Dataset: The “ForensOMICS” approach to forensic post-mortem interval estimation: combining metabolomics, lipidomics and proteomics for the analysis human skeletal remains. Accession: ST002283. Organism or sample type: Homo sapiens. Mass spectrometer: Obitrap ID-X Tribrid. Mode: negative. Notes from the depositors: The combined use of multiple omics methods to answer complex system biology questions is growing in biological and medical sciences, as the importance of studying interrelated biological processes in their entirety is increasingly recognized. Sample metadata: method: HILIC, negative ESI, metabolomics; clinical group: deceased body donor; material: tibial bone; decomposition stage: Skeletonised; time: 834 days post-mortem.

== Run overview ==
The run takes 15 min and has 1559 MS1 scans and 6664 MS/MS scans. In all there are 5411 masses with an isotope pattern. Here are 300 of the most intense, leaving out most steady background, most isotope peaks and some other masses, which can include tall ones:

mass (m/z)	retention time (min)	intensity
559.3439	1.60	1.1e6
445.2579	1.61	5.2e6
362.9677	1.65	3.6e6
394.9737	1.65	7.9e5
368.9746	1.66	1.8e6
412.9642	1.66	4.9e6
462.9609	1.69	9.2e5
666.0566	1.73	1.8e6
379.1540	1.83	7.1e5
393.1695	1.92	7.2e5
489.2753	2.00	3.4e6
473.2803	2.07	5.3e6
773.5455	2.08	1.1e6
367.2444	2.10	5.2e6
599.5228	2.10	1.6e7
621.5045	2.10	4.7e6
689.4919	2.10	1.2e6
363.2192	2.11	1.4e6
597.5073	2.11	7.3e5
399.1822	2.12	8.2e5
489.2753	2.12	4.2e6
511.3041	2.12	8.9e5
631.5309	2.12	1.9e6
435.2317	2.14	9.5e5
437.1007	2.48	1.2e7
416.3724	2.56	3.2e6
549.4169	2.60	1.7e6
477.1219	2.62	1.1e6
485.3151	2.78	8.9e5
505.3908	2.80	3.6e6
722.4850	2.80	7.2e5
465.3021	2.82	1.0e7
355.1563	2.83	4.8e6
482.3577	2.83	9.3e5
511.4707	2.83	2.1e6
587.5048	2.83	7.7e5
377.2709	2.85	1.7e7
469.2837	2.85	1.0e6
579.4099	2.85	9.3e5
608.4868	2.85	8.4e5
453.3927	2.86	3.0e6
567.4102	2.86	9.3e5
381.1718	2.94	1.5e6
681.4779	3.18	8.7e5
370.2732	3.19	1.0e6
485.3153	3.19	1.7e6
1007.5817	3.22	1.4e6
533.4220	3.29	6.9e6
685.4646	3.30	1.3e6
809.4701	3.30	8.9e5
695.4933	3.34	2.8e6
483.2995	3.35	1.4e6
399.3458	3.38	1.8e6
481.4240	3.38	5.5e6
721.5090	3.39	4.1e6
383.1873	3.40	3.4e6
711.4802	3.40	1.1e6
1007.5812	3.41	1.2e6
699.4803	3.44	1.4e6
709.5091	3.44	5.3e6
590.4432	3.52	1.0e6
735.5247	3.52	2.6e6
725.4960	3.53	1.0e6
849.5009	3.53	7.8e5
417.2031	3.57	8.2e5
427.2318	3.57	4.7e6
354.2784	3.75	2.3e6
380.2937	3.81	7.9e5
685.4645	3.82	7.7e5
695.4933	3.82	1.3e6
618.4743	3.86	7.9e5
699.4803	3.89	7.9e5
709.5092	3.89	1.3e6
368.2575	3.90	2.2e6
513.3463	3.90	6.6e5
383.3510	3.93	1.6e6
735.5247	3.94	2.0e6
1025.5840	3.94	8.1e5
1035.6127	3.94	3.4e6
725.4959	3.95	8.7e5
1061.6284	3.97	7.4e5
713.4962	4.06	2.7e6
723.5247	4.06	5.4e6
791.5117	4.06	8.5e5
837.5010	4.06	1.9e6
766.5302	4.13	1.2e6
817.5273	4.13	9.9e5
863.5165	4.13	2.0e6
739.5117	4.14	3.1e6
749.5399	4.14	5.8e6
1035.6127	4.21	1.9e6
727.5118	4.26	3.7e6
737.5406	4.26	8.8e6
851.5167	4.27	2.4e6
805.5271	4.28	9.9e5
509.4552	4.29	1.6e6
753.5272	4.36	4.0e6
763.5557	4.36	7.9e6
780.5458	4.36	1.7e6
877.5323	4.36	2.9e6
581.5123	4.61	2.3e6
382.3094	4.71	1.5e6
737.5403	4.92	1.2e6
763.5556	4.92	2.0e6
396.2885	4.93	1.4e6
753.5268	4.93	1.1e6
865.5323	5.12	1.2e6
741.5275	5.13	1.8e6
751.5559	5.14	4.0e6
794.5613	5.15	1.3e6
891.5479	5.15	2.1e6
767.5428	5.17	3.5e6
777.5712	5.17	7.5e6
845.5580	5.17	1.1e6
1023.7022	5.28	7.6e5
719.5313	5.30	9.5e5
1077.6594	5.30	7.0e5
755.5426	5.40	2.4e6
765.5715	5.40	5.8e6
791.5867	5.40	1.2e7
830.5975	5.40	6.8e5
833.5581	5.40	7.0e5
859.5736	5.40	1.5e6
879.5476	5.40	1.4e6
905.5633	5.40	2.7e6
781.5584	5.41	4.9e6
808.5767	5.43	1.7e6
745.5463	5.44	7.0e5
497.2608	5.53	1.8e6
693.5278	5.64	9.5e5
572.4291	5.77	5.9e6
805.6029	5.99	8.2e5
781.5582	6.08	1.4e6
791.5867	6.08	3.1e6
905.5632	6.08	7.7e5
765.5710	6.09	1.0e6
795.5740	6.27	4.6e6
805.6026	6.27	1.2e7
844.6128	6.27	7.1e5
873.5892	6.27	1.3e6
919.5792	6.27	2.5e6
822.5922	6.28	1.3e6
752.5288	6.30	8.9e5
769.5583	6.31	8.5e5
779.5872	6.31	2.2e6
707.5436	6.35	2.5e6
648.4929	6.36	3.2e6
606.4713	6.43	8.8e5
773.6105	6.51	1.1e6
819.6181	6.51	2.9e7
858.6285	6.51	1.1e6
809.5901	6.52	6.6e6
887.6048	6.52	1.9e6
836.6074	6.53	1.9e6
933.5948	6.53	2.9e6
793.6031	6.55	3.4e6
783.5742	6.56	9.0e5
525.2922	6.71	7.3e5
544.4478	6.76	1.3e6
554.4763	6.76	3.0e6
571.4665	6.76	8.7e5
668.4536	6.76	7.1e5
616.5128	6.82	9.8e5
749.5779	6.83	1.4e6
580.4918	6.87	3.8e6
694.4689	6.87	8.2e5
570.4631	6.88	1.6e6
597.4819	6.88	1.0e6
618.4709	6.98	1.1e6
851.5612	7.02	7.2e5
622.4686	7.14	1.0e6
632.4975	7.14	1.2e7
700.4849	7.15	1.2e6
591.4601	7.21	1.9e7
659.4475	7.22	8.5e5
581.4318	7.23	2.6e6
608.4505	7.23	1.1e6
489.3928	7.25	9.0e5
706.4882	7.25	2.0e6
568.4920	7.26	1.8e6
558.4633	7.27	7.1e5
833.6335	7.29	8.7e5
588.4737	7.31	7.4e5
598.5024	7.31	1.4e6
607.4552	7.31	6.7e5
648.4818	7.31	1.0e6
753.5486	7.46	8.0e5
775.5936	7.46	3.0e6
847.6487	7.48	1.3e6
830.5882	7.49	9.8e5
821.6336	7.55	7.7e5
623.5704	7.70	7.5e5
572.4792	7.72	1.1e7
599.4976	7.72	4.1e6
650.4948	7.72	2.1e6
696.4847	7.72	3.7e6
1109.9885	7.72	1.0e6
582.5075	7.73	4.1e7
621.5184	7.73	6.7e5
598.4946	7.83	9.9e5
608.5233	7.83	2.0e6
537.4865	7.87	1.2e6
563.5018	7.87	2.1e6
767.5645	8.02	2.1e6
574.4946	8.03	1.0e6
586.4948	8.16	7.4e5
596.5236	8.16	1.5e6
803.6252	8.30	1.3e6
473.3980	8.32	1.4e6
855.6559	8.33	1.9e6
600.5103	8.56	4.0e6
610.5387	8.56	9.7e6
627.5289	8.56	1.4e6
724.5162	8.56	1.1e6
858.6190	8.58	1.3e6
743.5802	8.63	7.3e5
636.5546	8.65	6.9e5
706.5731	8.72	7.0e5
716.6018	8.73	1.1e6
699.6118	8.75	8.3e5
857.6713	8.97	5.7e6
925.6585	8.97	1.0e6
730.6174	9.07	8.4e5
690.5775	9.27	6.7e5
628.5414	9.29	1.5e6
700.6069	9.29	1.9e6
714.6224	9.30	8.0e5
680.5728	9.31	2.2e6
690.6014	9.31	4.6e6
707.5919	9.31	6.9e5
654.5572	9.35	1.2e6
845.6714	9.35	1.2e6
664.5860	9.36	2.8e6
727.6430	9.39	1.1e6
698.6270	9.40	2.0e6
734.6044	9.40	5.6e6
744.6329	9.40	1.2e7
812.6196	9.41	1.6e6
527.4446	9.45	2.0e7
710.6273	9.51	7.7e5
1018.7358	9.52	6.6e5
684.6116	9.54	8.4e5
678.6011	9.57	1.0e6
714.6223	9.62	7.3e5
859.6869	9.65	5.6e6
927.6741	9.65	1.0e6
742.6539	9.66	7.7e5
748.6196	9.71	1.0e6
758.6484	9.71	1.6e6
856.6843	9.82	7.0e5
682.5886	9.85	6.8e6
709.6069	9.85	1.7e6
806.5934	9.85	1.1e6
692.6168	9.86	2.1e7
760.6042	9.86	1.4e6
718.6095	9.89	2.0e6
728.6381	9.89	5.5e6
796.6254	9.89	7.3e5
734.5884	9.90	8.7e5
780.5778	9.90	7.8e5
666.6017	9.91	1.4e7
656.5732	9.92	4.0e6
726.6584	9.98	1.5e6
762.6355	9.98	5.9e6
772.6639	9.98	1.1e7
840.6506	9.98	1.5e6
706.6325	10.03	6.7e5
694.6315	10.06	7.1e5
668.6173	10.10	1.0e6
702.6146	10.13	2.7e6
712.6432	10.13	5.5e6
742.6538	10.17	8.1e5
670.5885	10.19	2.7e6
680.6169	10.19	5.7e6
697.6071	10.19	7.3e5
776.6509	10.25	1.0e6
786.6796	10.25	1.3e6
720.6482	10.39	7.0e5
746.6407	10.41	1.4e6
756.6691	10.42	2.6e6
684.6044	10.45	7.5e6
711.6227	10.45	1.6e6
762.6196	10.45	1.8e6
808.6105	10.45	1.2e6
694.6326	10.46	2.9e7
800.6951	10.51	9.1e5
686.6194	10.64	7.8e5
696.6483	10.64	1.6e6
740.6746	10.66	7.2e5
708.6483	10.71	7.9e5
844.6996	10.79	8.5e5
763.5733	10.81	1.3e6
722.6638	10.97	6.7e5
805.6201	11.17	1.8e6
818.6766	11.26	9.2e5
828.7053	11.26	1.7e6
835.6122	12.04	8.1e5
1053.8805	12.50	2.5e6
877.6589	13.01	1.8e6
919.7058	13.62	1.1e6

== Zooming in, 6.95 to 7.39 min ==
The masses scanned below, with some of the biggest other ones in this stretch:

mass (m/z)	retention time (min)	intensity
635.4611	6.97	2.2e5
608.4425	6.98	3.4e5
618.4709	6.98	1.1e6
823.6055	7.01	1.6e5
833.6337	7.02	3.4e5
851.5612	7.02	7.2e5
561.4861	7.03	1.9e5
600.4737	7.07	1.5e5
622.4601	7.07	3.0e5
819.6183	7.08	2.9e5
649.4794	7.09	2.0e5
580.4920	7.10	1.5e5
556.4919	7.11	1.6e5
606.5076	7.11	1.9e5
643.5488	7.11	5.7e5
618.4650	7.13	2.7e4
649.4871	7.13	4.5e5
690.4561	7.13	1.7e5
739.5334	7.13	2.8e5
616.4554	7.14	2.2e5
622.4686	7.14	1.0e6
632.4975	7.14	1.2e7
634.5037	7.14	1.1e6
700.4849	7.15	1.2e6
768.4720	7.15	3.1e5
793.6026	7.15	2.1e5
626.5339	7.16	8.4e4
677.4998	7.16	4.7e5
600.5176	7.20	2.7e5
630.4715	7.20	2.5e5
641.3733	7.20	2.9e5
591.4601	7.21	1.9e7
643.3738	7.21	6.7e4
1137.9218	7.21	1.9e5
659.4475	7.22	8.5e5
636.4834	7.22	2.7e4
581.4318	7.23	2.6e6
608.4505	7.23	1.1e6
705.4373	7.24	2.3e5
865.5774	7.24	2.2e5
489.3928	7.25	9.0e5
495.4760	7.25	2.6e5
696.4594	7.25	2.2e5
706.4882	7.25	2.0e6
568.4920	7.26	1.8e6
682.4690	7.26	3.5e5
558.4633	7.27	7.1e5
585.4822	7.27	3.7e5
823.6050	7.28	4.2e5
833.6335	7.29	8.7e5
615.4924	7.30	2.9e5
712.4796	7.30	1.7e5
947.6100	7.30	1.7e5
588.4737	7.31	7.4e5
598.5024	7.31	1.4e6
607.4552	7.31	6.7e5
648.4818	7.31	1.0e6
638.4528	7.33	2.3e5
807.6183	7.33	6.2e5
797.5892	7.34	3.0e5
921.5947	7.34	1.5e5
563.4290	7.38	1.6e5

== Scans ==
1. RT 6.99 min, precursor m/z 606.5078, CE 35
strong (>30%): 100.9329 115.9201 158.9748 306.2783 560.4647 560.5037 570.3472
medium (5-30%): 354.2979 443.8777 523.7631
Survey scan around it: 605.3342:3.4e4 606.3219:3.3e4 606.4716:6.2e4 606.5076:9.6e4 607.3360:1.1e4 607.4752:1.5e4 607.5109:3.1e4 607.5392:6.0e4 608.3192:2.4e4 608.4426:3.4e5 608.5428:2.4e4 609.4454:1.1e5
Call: Ion formula C37H68NO5-; adduct and structure open.

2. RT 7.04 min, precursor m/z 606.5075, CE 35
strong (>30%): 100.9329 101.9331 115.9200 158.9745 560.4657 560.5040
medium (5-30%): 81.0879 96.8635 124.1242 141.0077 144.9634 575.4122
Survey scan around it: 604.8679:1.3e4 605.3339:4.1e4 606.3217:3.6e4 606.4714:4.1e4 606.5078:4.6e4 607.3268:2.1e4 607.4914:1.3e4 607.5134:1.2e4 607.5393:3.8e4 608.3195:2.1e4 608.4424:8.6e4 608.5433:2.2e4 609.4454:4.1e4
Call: Tentative composition C37H68NO5-. Much of the strong signal is not assigned to this ion. The spectrum may be mixed.

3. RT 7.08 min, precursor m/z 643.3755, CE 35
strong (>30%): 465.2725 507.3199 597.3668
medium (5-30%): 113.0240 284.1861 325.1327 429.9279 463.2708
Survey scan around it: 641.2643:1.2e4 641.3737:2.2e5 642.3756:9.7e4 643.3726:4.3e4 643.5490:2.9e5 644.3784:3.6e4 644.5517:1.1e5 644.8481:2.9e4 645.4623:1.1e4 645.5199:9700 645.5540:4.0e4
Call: Mass differences fit CH2O2 to 597.3668. Ranked ion formulas (unconfirmed): C39H51N2O6- 0.18. The spectrum may be mixed.

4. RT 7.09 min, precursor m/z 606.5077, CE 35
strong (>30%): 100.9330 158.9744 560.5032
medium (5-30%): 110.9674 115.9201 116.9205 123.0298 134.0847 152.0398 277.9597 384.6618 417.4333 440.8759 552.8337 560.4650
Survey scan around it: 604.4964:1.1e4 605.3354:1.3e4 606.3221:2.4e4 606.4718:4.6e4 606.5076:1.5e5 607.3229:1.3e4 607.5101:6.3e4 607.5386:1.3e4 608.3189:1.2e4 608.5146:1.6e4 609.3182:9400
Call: Ion formula C37H68NO5-; adduct and structure open. Much of the strong signal is not assigned to this ion.

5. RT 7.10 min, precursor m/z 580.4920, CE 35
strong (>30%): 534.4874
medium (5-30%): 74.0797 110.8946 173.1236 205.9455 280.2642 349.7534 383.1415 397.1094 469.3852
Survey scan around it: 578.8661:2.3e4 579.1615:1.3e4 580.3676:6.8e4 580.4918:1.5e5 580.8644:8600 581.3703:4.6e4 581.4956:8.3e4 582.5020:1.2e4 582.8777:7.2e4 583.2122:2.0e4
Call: Tentative composition C35H66NO5-. Confidence 0.76.
Peaks:
- 534.4874 = C34H64NO3- loss of CH2O2
- 469.3852 = C28H53O5- loss of C7H13N
- 280.2642 = C18H34NO-

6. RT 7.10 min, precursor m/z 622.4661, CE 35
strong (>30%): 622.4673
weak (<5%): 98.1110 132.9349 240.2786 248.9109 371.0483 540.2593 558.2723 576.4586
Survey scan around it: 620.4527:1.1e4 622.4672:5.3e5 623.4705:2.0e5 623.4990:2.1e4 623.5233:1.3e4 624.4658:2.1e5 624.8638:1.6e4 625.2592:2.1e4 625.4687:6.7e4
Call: Tentative composition C36H64NO7-.

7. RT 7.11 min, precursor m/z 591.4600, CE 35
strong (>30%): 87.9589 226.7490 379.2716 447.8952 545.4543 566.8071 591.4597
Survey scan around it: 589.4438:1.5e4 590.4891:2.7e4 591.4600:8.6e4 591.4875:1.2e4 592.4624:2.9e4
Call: Ion formula C36H63O6-; adduct and structure open. This scan alone may not settle the call. Much of the strong signal is not assigned to this ion.

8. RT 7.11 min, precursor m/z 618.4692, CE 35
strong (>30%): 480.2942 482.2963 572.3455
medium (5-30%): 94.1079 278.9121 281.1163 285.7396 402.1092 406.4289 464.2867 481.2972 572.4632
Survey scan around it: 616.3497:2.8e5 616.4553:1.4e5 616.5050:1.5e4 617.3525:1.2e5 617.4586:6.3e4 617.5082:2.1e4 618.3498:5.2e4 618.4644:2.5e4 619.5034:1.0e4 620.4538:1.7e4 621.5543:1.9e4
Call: Ion formula C37H64NO6-; adduct and structure open. This scan alone may not settle the call. Much of the strong signal is not assigned to this ion. The spectrum may be mixed.

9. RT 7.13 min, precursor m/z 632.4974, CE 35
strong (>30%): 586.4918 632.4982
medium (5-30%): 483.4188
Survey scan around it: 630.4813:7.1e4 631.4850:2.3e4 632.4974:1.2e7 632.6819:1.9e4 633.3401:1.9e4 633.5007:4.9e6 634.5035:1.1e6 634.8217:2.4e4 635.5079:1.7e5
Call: Mass differences fit CH2O2 to 586.4918. Ranked ion formulas (unconfirmed): C37H66N3O5- 0.32.

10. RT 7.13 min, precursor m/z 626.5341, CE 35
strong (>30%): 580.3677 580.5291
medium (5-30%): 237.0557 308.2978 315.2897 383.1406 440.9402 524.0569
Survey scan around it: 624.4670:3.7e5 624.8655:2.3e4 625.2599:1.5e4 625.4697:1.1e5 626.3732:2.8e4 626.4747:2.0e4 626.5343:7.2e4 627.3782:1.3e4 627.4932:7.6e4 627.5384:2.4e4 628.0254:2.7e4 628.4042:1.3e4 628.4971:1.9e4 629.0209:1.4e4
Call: Tentative composition C37H72NO6-. Much of the strong signal is not assigned to this ion.

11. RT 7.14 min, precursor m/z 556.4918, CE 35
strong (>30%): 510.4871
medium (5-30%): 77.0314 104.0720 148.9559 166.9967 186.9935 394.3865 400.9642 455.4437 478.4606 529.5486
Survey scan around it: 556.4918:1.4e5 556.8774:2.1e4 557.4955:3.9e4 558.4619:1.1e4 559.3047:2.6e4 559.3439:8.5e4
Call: Tentative composition C33H66NO5-. Confidence 0.59.
Peaks:
- 510.4871 = C32H64NO3- loss of CH2O2
- 478.4606 = C31H60NO2- loss of C2H6O3
- 455.4437 = C29H59O3- loss of C4H7NO2
- 104.0720 = C4H10NO2-

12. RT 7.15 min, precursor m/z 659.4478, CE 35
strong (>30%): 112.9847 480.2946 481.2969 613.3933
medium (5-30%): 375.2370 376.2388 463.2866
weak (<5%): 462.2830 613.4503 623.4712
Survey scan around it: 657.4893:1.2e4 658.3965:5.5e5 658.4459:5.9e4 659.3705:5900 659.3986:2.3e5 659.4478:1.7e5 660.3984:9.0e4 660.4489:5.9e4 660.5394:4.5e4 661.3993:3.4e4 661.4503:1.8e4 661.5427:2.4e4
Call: Appears at about the same time as scan 7, and the two masses fit one molecule, C35H62O4, as [M+HCOO]- there and [M+HCOO+HCOONa]- here. That would make the ion C37H64NaO8-.

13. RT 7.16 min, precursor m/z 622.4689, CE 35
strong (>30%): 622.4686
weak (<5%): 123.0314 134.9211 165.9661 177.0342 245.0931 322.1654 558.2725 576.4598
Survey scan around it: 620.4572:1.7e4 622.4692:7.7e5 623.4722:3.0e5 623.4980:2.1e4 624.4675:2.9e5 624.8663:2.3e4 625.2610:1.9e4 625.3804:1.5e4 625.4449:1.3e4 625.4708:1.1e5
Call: Tentative composition C36H64NO7-.

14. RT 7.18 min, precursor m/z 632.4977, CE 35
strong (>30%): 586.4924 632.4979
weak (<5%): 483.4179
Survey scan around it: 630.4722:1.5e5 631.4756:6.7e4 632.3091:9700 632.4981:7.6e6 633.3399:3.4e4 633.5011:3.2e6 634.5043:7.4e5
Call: Mass differences fit CH2O2 to 586.4924. Ranked ion formulas (unconfirmed): C35H71NO6P- 0.50. If C35H71NO6P-: fragment formulas: 586.4924 C34H69NO4P-, 483.4179 C33H55O2-.

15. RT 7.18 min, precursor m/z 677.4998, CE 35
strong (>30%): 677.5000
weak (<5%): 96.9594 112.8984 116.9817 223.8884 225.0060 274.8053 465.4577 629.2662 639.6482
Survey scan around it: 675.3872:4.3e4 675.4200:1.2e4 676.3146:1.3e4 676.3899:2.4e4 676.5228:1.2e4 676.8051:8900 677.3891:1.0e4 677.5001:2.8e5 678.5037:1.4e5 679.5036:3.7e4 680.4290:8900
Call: Likely inorganic or metal-containing ion. Confidence 0.65.

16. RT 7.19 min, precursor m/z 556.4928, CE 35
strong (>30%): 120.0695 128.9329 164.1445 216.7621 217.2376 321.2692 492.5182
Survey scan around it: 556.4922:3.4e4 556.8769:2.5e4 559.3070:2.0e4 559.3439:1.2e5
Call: Tentative composition C33H66NO5-. This scan alone may not settle the call. Much of the strong signal is not assigned to this ion.

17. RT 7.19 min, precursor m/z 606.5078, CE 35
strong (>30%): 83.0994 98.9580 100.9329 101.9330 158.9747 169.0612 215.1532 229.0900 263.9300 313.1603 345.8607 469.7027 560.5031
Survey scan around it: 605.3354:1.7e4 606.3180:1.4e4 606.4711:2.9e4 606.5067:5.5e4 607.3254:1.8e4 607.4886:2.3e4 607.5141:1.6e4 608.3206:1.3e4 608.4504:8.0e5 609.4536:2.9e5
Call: Tentative composition C37H68NO5-. Much of the strong signal is not assigned to this ion.

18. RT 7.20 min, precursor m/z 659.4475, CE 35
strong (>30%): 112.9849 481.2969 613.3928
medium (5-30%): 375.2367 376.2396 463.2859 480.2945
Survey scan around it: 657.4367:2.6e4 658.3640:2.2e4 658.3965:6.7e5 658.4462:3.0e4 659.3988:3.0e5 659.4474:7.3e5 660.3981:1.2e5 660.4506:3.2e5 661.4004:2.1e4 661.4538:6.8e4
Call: Comes out with scan 7, and the two masses fit one molecule, C35H62O4, as [M+HCOO]- there and [M+HCOO+HCOONa]- here. So this ion is probably C37H64NaO8-.

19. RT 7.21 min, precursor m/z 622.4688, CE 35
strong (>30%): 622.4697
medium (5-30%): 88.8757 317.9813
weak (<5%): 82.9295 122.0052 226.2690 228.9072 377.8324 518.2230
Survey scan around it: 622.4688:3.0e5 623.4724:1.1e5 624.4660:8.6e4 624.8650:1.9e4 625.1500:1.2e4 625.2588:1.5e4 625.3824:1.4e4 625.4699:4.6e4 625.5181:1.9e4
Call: Tentative composition C36H64NO7-. This scan alone may not settle the call.

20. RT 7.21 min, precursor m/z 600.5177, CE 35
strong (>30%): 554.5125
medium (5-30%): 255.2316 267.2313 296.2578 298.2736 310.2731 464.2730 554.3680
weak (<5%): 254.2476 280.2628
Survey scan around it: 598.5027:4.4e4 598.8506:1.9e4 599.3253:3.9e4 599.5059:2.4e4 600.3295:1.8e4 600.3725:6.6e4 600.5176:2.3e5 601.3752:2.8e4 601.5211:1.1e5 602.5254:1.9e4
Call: Ion formula C35H70NO6-; adduct and structure open. Confidence 1.00. Likely class: Sphingolipids.
Peaks:
- 554.5125 = C34H68NO4- loss of CH2O2
- 310.2731 = C19H36NO2-
- 298.2736 = C18H36NO2-
- 296.2578 = C18H34NO2-
- 280.2628 = C18H34NO-
- 267.2313 = C17H31O2-
- 255.2316 = C16H31O2-
- 254.2476 = C16H32NO-

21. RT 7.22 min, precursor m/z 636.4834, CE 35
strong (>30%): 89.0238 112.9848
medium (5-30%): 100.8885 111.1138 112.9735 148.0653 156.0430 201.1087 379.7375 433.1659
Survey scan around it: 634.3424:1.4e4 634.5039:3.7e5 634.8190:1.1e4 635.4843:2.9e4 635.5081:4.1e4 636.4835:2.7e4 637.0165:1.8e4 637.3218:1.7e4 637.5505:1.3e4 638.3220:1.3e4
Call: Tentative composition C35H67NNaO7-. This ion alone may not settle the call. Confidence 0.85.
Peaks:
- 201.1087 = C8H18NaO4-
- 112.9848 = C2H2NaO4-
- 89.0238 = C3H5O3-

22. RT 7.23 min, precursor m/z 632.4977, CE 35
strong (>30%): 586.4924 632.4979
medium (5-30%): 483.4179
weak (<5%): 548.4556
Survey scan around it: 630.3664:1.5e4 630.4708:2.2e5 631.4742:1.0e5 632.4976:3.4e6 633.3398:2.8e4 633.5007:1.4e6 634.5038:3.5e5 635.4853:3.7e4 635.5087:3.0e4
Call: Mass differences fit CH2O2 to 586.4924. Ranked ion formulas (unconfirmed): C35H71NO6P- 0.38; C37H66N3O5- 0.34.

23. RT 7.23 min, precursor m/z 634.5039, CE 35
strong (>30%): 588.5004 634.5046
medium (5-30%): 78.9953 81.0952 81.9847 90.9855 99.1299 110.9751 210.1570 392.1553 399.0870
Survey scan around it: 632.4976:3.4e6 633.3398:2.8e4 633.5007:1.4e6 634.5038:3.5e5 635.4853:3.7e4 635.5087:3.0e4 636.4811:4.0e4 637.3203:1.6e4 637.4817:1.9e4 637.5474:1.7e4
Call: Tentative composition C36H69NNaO6-. This ion alone may not settle the call.

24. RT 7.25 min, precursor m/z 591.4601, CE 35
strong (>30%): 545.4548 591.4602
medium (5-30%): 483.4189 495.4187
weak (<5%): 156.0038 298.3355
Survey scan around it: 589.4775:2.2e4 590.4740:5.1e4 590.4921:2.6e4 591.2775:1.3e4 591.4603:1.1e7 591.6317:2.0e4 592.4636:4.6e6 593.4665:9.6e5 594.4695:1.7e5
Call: Ion formula C36H63O6-; adduct and structure open. Confidence 1.00.
Peaks:
- 591.4602 = precursor
- 545.4548 = C35H61O4- loss of CH2O2
- 495.4187 = C34H55O2-
- 483.4189 = C33H55O2- loss of C3H8O4

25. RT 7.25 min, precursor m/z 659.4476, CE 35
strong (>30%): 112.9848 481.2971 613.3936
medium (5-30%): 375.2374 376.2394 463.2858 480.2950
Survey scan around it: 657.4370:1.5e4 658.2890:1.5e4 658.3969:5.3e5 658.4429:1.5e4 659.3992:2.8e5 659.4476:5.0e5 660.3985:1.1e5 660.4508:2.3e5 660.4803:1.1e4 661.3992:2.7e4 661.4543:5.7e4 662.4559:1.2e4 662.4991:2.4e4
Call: Appears at about the same time as scan 7, and the two masses fit one molecule, C35H62O4, as [M+HCOO]- there and [M+HCOO+HCOONa]- here. That would make the ion C37H64NaO8-.

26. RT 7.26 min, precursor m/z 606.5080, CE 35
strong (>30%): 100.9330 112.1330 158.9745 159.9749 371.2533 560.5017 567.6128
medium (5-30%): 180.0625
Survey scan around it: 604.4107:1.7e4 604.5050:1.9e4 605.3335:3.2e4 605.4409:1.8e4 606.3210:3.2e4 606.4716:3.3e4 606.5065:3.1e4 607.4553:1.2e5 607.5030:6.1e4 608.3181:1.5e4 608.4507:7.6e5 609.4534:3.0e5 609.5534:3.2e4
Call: Tentative composition C37H68NO5-. Much of the strong signal is not assigned to this ion. The spectrum may be mixed.

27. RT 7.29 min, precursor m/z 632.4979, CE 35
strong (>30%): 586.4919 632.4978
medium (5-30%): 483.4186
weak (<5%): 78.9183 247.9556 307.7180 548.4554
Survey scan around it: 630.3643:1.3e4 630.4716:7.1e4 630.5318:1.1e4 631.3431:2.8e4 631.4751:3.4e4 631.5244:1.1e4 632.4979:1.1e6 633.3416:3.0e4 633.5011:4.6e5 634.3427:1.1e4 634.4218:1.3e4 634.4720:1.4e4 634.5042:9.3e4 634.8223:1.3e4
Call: Mass differences fit CH2O2 to 586.4919. Ranked ion formulas (unconfirmed): C37H66N3O5- 0.27; C42H66NO3- 0.09.

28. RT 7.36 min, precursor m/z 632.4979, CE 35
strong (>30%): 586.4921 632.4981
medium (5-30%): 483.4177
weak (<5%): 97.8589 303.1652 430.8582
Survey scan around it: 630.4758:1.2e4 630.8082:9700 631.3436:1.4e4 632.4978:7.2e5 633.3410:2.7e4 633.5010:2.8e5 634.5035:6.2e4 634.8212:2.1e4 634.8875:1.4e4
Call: Mass differences fit CH2O2 to 586.4921. Ranked ion formulas (unconfirmed): C35H71NO6P- 0.34.

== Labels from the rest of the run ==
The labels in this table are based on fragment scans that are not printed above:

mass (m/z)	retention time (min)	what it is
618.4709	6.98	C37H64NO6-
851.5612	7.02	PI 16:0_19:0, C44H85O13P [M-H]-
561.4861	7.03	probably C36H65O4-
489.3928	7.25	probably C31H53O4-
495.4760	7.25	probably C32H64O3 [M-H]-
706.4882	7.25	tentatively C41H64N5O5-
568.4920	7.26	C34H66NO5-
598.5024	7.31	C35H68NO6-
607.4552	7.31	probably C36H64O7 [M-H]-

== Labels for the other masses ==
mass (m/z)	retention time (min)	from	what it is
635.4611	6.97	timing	probably [M+NO3]- of the molecule that gives 618.4709 (C36H63NO4)
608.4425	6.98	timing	probably [M+Cl]- of the molecule that gives 618.4709 (C36H63NO4)
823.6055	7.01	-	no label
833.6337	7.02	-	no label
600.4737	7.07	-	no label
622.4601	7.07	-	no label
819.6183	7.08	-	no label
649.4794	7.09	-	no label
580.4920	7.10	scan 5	tentatively C35H66NO5-
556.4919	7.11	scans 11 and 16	tentatively C33H66NO5-
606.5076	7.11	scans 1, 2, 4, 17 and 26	probably C37H68NO5-
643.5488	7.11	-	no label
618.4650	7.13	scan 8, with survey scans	probably an isotope peak of 616.4554, and not the ion that its scan alone suggests
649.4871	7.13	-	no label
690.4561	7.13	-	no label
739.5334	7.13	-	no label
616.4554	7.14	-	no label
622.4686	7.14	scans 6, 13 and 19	tentatively C36H64NO7-
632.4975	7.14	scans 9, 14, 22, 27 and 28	no label
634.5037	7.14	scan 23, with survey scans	probably an isotope peak of 632.4975, and not the ion that its scan alone suggests
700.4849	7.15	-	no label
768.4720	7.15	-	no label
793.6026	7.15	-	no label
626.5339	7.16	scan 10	tentatively C37H72NO6- (the spectrum may be mixed)
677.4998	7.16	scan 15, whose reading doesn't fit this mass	no label
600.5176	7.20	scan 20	C35H70NO6-
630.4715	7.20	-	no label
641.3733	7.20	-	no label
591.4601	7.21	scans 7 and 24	probably C36H63O6- (the spectrum may be mixed), which with 581.4318, 608.4505 and 659.4475 fits [M+HCOO]- of C35H62O4
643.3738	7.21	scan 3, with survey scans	probably an isotope peak of 641.3733
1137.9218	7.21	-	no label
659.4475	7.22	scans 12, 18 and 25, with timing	probably [M+HCOO+HCOONa]- of the molecule that gives 591.4601 (C35H62O4)
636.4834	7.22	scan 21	tentatively C35H67NNaO7-
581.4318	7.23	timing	probably [M+Cl]- of the molecule that gives 591.4601 (C35H62O4)
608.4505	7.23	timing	probably [M+NO3]- of the molecule that gives 591.4601 (C35H62O4)
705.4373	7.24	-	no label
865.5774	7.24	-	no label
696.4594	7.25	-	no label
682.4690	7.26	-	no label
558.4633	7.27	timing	probably [M+Cl]- of the molecule that gives 568.4920 (C33H65NO3)
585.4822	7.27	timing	probably [M+NO3]- of the molecule that gives 568.4920 (C33H65NO3)
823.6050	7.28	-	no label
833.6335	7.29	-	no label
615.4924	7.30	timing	probably [M+NO3]- of the molecule that gives 598.5024 (C34H67NO4)
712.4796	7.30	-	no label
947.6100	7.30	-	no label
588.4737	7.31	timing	probably [M+Cl]- of the molecule that gives 598.5024 (C34H67NO4)
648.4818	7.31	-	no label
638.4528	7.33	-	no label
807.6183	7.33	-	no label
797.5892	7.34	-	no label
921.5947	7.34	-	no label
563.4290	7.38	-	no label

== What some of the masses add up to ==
- At 6.98 min, 3 masses probably come from one molecule, C36H63NO4: 618.4709 [M+HCOO]-, 608.4425 [M+Cl]- and 635.4611 [M+NO3]-.
- At 7.21 min, 4 masses probably come from one molecule, C35H62O4: 591.4601 [M+HCOO]-, 581.4318 [M+Cl]-, 608.4505 [M+NO3]- and 659.4475 [M+HCOO+HCOONa]-.
- At 7.26 min, 3 masses probably come from one molecule, C33H65NO3: 568.4920 [M+HCOO]-, 558.4633 [M+Cl]- and 585.4822 [M+NO3]-.
- At 7.31 min, 3 masses probably come from one molecule, C34H67NO4: 598.5024 [M+HCOO]-, 588.4737 [M+Cl]- and 615.4924 [M+NO3]-.